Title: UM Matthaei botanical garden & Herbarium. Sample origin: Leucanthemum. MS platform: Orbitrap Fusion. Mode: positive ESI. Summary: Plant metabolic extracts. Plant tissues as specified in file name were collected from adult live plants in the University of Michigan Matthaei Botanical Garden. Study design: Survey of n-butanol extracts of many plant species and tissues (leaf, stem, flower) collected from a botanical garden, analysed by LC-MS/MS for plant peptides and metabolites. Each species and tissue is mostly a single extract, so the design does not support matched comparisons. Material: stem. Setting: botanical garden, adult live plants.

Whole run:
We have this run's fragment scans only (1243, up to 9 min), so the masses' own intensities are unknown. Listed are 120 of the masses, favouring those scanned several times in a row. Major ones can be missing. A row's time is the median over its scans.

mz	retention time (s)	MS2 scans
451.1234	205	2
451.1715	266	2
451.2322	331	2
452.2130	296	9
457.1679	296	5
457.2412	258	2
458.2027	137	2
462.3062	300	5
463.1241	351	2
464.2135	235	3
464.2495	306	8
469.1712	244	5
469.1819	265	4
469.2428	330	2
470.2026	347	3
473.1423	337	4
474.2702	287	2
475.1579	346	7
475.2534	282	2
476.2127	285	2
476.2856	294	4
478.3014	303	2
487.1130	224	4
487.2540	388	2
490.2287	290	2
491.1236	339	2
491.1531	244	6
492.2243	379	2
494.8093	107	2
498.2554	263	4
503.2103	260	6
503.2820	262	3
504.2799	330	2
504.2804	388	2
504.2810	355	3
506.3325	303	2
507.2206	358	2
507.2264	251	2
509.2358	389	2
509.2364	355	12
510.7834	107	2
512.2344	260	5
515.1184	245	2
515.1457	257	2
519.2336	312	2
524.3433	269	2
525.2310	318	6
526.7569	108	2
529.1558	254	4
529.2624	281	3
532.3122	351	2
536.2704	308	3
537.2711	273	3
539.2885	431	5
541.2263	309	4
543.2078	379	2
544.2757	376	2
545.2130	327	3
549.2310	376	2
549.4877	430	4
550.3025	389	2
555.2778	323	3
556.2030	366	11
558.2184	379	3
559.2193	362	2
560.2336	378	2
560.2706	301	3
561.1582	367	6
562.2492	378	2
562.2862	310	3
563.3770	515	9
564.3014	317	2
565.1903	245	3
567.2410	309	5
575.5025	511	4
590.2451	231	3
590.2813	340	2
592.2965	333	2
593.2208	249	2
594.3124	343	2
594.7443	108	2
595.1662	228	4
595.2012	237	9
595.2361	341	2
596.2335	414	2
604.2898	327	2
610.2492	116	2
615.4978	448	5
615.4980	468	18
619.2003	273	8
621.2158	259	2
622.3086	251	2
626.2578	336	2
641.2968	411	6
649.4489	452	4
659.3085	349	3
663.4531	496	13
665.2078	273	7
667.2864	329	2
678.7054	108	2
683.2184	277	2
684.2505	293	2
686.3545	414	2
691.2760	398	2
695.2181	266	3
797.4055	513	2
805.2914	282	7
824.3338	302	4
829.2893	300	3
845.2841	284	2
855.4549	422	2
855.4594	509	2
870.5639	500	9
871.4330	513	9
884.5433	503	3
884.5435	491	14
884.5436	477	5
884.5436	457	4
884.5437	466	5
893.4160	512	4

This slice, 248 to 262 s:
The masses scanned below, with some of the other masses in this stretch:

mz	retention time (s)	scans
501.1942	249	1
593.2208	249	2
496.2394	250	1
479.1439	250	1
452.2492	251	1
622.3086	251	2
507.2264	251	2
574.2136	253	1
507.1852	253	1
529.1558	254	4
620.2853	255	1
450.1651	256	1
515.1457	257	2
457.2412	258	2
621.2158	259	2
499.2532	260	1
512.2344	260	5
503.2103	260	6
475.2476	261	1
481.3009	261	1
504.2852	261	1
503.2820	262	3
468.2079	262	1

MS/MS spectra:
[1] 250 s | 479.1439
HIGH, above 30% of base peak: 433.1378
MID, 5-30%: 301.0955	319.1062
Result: Neutral losses: CH2O2 to 433.1378. Formula candidates: C21H29NaO9P+, score 0.20.

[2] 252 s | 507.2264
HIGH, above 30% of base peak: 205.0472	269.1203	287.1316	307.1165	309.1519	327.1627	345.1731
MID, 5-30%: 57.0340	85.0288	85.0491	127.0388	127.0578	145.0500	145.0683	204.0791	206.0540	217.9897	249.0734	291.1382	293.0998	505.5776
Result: Neutral losses: C6H10O5 to 345.1731, C6H12O6 to 327.1627. Low-mass fragments fit 85.0288 C4H5O2+, 57.0340 C3H5O+.

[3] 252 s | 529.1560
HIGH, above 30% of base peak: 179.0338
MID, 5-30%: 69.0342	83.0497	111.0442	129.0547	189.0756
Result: Composition C23H29O14+; not identified further. Confidence 1.00.
Annotated peaks: 69.0342: C4H5O+; 83.0497: C5H7O+; 111.0442: C6H7O2+; 129.0547: C6H9O3+; 179.0338: C9H7O4+; 189.0756: C8H13O5+

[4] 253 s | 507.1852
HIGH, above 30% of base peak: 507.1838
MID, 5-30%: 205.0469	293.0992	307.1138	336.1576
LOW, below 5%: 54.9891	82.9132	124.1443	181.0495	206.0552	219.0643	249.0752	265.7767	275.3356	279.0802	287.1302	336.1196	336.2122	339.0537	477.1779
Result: Composition C25H31O11+; not identified further. A better scan would help confirm this.

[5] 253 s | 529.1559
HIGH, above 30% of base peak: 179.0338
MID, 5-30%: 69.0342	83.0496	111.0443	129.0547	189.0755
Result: Composition C23H29O14+; not identified further. Confidence 1.00.
Annotated peaks: 69.0342: C4H5O+; 83.0496: C5H7O+; 111.0443: C6H7O2+; 129.0547: C6H9O3+; 179.0338: C9H7O4+; 189.0755: C8H13O5+

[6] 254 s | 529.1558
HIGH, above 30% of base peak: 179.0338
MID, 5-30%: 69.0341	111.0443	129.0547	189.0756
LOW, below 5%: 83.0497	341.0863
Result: Composition C23H29O14+; not identified further. Confidence 1.00.
Annotated peaks: 69.0341: C4H5O+; 83.0497: C5H7O+; 111.0443: C6H7O2+; 129.0547: C6H9O3+; 179.0338: C9H7O4+; 189.0756: C8H13O5+; 341.0863: C15H17O9+ loss of C8H12O5

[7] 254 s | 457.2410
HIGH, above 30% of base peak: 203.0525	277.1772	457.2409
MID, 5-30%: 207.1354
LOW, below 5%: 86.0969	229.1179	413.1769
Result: C21H38NaO9+; most likely C21H38O9 as [M+Na]+. No structure assigned. Confidence 0.99. Class: Prenol lipids.
Annotated peaks: 203.0525: C6H12NaO6+; 207.1354: C11H20NaO2+; 277.1772: C15H26NaO3+ loss of C6H12O6; 413.1769: C18H30NaO9+ loss of C3H8; 457.2409: C21H38NaO9+ precursor

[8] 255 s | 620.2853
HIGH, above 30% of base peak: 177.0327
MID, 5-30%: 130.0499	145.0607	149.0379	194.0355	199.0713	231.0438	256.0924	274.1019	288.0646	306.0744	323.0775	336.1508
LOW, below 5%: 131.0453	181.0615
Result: Low-mass fragments fit 145.0607 C5H9N2O3+, 130.0499 C5H8NO3+.

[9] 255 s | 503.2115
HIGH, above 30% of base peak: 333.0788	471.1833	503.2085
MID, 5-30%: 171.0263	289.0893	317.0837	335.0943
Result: C21H36NaO12+; most likely C21H36O12 as [M+Na]+. No structure assigned. Confidence 0.98.
Annotated peaks: 171.0263: C5H8NaO5+; 289.0893: C10H18NaO8+; 317.0837: C11H18NaO9+ loss of C10H18O3; 333.0788: C11H18NaO10+ loss of C10H18O2; 335.0943: C11H20NaO10+ loss of C10H16O2; 471.1833: C20H32NaO11+ loss of CH4O; 503.2085: C21H36NaO12+ precursor

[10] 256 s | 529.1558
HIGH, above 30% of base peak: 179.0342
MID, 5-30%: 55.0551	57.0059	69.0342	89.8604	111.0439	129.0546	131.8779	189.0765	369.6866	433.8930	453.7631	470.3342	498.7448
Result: C23H29O14+; most likely C23H28O14 as [M+H]+. No structure assigned. Confidence 0.94.
Annotated peaks: 55.0551: C4H7+; 69.0342: C4H5O+; 111.0439: C6H7O2+; 129.0546: C6H9O3+; 179.0342: C9H7O4+; 189.0765: C8H13O5+

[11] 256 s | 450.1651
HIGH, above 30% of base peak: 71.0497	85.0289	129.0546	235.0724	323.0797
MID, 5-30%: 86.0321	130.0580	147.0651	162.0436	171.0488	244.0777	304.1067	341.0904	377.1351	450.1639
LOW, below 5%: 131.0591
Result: Low-mass fragments fit 85.0289 C4H5O2+, 71.0497 C4H7O+.

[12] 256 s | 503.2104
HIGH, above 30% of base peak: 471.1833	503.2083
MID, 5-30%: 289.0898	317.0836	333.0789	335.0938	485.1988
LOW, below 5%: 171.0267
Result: C21H36NaO12+; most likely C21H36O12 as [M+Na]+. No structure assigned. Confidence 0.98.
Annotated peaks: 171.0267: C5H8NaO5+; 289.0898: C10H18NaO8+; 317.0836: C11H18NaO9+ loss of C10H18O3; 333.0789: C11H18NaO10+ loss of C10H18O2; 335.0938: C11H20NaO10+ loss of C10H16O2; 471.1833: C20H32NaO11+ loss of CH4O; 485.1988: C21H34NaO11+ loss of H2O; 503.2083: C21H36NaO12+ precursor

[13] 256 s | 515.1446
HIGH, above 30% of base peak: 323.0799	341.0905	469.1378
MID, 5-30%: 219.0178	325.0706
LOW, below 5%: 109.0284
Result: Neutral losses: CH2O2 to 469.1378. Formula candidates: C20H27N4O10S+, score 0.25.

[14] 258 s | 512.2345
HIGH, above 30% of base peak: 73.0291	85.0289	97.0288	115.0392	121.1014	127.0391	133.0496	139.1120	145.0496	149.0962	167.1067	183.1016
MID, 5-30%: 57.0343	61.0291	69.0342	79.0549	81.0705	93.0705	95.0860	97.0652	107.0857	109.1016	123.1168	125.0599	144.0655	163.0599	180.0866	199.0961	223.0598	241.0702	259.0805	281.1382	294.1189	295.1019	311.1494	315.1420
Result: C21H38NO13+; most likely C21H34O13 as [M+NH4]+. No structure assigned. Confidence 0.99.
Annotated peaks: 57.0343: C3H5O+; 61.0291: C2H5O2+; 69.0342: C4H5O+; 73.0291: C3H5O2+; 79.0549: C6H7+; 81.0705: C6H9+; 85.0289: C4H5O2+; 93.0705: C7H9+; 95.0860: C7H11+; 97.0288: C5H5O2+; 97.0652: C6H9O+; 107.0857: C8H11+; 109.1016: C8H13+; 115.0392: C5H7O3+; 121.1014: C9H13+; 123.1168: C9H15+; 125.0599: C7H9O2+; 127.0391: C6H7O3+; 133.0496: C5H9O4+; 139.1120: C9H15O+; 145.0496: C6H9O4+; 149.0962: C10H13O+; 163.0599: C6H11O5+; 167.1067: C10H15O2+; 180.0866: C6H14NO5+; 183.1016: C10H15O3+; 199.0961: C10H15O4+; 223.0598: C11H11O5+; 241.0702: C11H13O6+; 259.0805: C11H15O7+; 281.1382: C15H21O5+; 294.1189: C11H20NO8+; 295.1019: C11H19O9+

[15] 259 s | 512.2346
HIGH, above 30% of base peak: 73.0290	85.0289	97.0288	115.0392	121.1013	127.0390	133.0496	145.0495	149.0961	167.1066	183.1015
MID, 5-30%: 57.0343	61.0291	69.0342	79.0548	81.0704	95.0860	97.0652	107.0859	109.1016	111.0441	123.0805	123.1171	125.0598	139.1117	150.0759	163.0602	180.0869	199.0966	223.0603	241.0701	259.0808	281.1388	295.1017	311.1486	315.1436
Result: C21H38NO13+; most likely C21H34O13 as [M+NH4]+. No structure assigned. Confidence 0.99.
Annotated peaks: 57.0343: C3H5O+; 61.0291: C2H5O2+; 69.0342: C4H5O+; 73.0290: C3H5O2+; 79.0548: C6H7+; 81.0704: C6H9+; 85.0289: C4H5O2+; 95.0860: C7H11+; 97.0288: C5H5O2+; 97.0652: C6H9O+; 107.0859: C8H11+; 109.1016: C8H13+; 111.0441: C6H7O2+; 115.0392: C5H7O3+; 121.1013: C9H13+; 123.0805: C8H11O+; 123.1171: C9H15+; 125.0598: C7H9O2+; 127.0390: C6H7O3+; 133.0496: C5H9O4+; 139.1117: C9H15O+; 145.0495: C6H9O4+; 149.0961: C10H13O+; 150.0759: C5H12NO4+; 163.0602: C6H11O5+; 167.1066: C10H15O2+; 180.0869: C6H14NO5+; 183.1015: C10H15O3+; 199.0966: C10H15O4+; 223.0603: C11H11O5+; 241.0701: C11H13O6+; 259.0808: C11H15O7+; 281.1388: C15H21O5+; 295.1017: C11H19O9+; 315.1436: C15H23O7+ loss of C6H15NO6

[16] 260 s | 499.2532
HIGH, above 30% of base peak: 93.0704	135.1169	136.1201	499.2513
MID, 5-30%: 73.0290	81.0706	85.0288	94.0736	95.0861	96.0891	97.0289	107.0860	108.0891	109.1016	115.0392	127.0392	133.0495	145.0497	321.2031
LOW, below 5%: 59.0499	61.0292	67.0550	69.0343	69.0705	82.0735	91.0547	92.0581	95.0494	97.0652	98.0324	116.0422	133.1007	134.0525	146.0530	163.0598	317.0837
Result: Best ion formula, uncertain: C25H39O10+. Confidence 0.60.
Annotated peaks: 59.0499: C3H7O+; 61.0292: C2H5O2+; 67.0550: C5H7+; 69.0343: C4H5O+; 69.0705: C5H9+; 73.0290: C3H5O2+; 81.0706: C6H9+; 85.0288: C4H5O2+; 91.0547: C7H7+; 93.0704: C7H9+; 95.0494: C6H7O+; 95.0861: C7H11+; 97.0289: C5H5O2+; 97.0652: C6H9O+; 107.0860: C8H11+; 109.1016: C8H13+; 115.0392: C5H7O3+; 127.0392: C6H7O3+; 133.0495: C5H9O4+; 133.1007: C10H13+; 135.1169: C10H15+; 145.0497: C6H9O4+; 163.0598: C6H11O5+; 499.2513: C25H39O10+ precursor

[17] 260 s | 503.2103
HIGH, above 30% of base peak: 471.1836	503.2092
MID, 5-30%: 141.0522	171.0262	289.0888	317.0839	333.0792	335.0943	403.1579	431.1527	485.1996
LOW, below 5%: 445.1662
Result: C21H36NaO12+; most likely C21H36O12 as [M+Na]+. No structure assigned. Confidence 0.98.
Annotated peaks: 141.0522: C5H10NaO3+; 171.0262: C5H8NaO5+; 289.0888: C10H18NaO8+; 317.0839: C11H18NaO9+ loss of C10H18O3; 333.0792: C11H18NaO10+ loss of C10H18O2; 335.0943: C11H20NaO10+ loss of C10H16O2; 403.1579: C16H28NaO10+ loss of C5H8O2; 431.1527: C17H28NaO11+ loss of C4H8O; 445.1662: C18H30NaO11+ loss of C3H6O; 471.1836: C20H32NaO11+ loss of CH4O; 485.1996: C21H34NaO11+ loss of H2O; 503.2092: C21H36NaO12+ precursor

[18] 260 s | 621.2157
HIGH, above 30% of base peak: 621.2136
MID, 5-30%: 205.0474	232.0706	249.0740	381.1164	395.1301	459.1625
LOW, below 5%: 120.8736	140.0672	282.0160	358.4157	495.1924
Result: C28H38NaO14+; most likely C28H38O14 as [M+Na]+. No structure assigned. Confidence 0.96. Class: Lignan glycosides.
Chance of each structure for C28H38O14 [M+Na]+: COc1cc(C=CCO)cc(OC)c1OC(CO)C(O)c1cc(OC)c(OC2OC(CO)C(O)C(O)C2O)c(OC)c1 0.44; COc1cc(C(O)C(COC2OC(CO)C(O)C(O)C2O)Oc2c(OC)cc(CC=CO)cc2OC)cc(OC)c1O 0.04; COc1cc(OC(CO)C(O)c2cc(OC)c(OC3OC(CO)C(O)C(O)C3O)c(OC)c2)c(OC)cc1C=CCO 0.04; something else 0.48
Annotated peaks: 205.0474: C9H10NaO4+; 232.0706: C11H13NaO4+•; 249.0740: C11H14NaO5+; 395.1301: C17H24NaO9+; 459.1625: C22H28NaO9+ loss of C6H10O5; 621.2136: C28H38NaO14+ precursor

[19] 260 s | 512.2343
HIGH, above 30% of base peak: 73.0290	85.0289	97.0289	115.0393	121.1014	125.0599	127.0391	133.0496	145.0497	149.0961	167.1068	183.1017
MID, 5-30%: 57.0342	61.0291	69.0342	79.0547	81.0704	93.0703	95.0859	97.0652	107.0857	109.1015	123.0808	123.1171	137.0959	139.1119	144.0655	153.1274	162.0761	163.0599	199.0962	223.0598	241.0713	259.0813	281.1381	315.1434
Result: C21H38NO13+; most likely C21H34O13 as [M+NH4]+. No structure assigned. Confidence 0.99.
Annotated peaks: 57.0342: C3H5O+; 61.0291: C2H5O2+; 69.0342: C4H5O+; 73.0290: C3H5O2+; 79.0547: C6H7+; 81.0704: C6H9+; 85.0289: C4H5O2+; 93.0703: C7H9+; 95.0859: C7H11+; 97.0289: C5H5O2+; 97.0652: C6H9O+; 107.0857: C8H11+; 109.1015: C8H13+; 115.0393: C5H7O3+; 121.1014: C9H13+; 123.0808: C8H11O+; 123.1171: C9H15+; 125.0599: C7H9O2+; 127.0391: C6H7O3+; 133.0496: C5H9O4+; 137.0959: C9H13O+; 139.1119: C9H15O+; 145.0497: C6H9O4+; 149.0961: C10H13O+; 153.1274: C10H17O+; 162.0761: C6H12NO4+; 163.0599: C6H11O5+; 167.1068: C10H15O2+; 183.1017: C10H15O3+; 199.0962: C10H15O4+; 223.0598: C11H11O5+; 241.0713: C11H13O6+; 259.0813: C11H15O7+; 281.1381: C15H21O5+; 315.1434: C15H23O7+ loss of C6H15NO6

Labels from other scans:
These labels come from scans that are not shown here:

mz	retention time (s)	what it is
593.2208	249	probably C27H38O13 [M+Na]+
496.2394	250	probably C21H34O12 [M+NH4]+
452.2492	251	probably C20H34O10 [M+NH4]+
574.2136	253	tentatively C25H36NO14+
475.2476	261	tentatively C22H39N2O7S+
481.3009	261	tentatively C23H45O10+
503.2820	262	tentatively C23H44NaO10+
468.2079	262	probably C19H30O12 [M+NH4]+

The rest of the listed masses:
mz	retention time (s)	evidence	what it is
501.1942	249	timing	probably [M+Na]+ of the molecule that gives 496.2394 (C21H34O12)
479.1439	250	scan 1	unassigned
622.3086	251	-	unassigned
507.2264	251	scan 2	unassigned
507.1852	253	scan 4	probably C25H31O11+
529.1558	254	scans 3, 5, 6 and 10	probably C23H28O14 [M+H]+
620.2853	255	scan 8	unassigned
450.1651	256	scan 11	unassigned
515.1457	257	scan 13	unassigned
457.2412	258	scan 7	probably C21H38O9 [M+Na]+
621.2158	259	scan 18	probably C28H38O14 [M+Na]+
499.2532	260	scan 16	tentatively C25H39O10+
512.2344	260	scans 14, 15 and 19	probably C21H34O13 [M+NH4]+
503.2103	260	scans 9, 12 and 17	probably C21H36O12 [M+Na]+
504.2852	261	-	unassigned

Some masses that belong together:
- At 250 s, 2 masses probably come from one molecule, C21H34O12: 496.2394 [M+NH4]+ and 501.1942 [M+Na]+.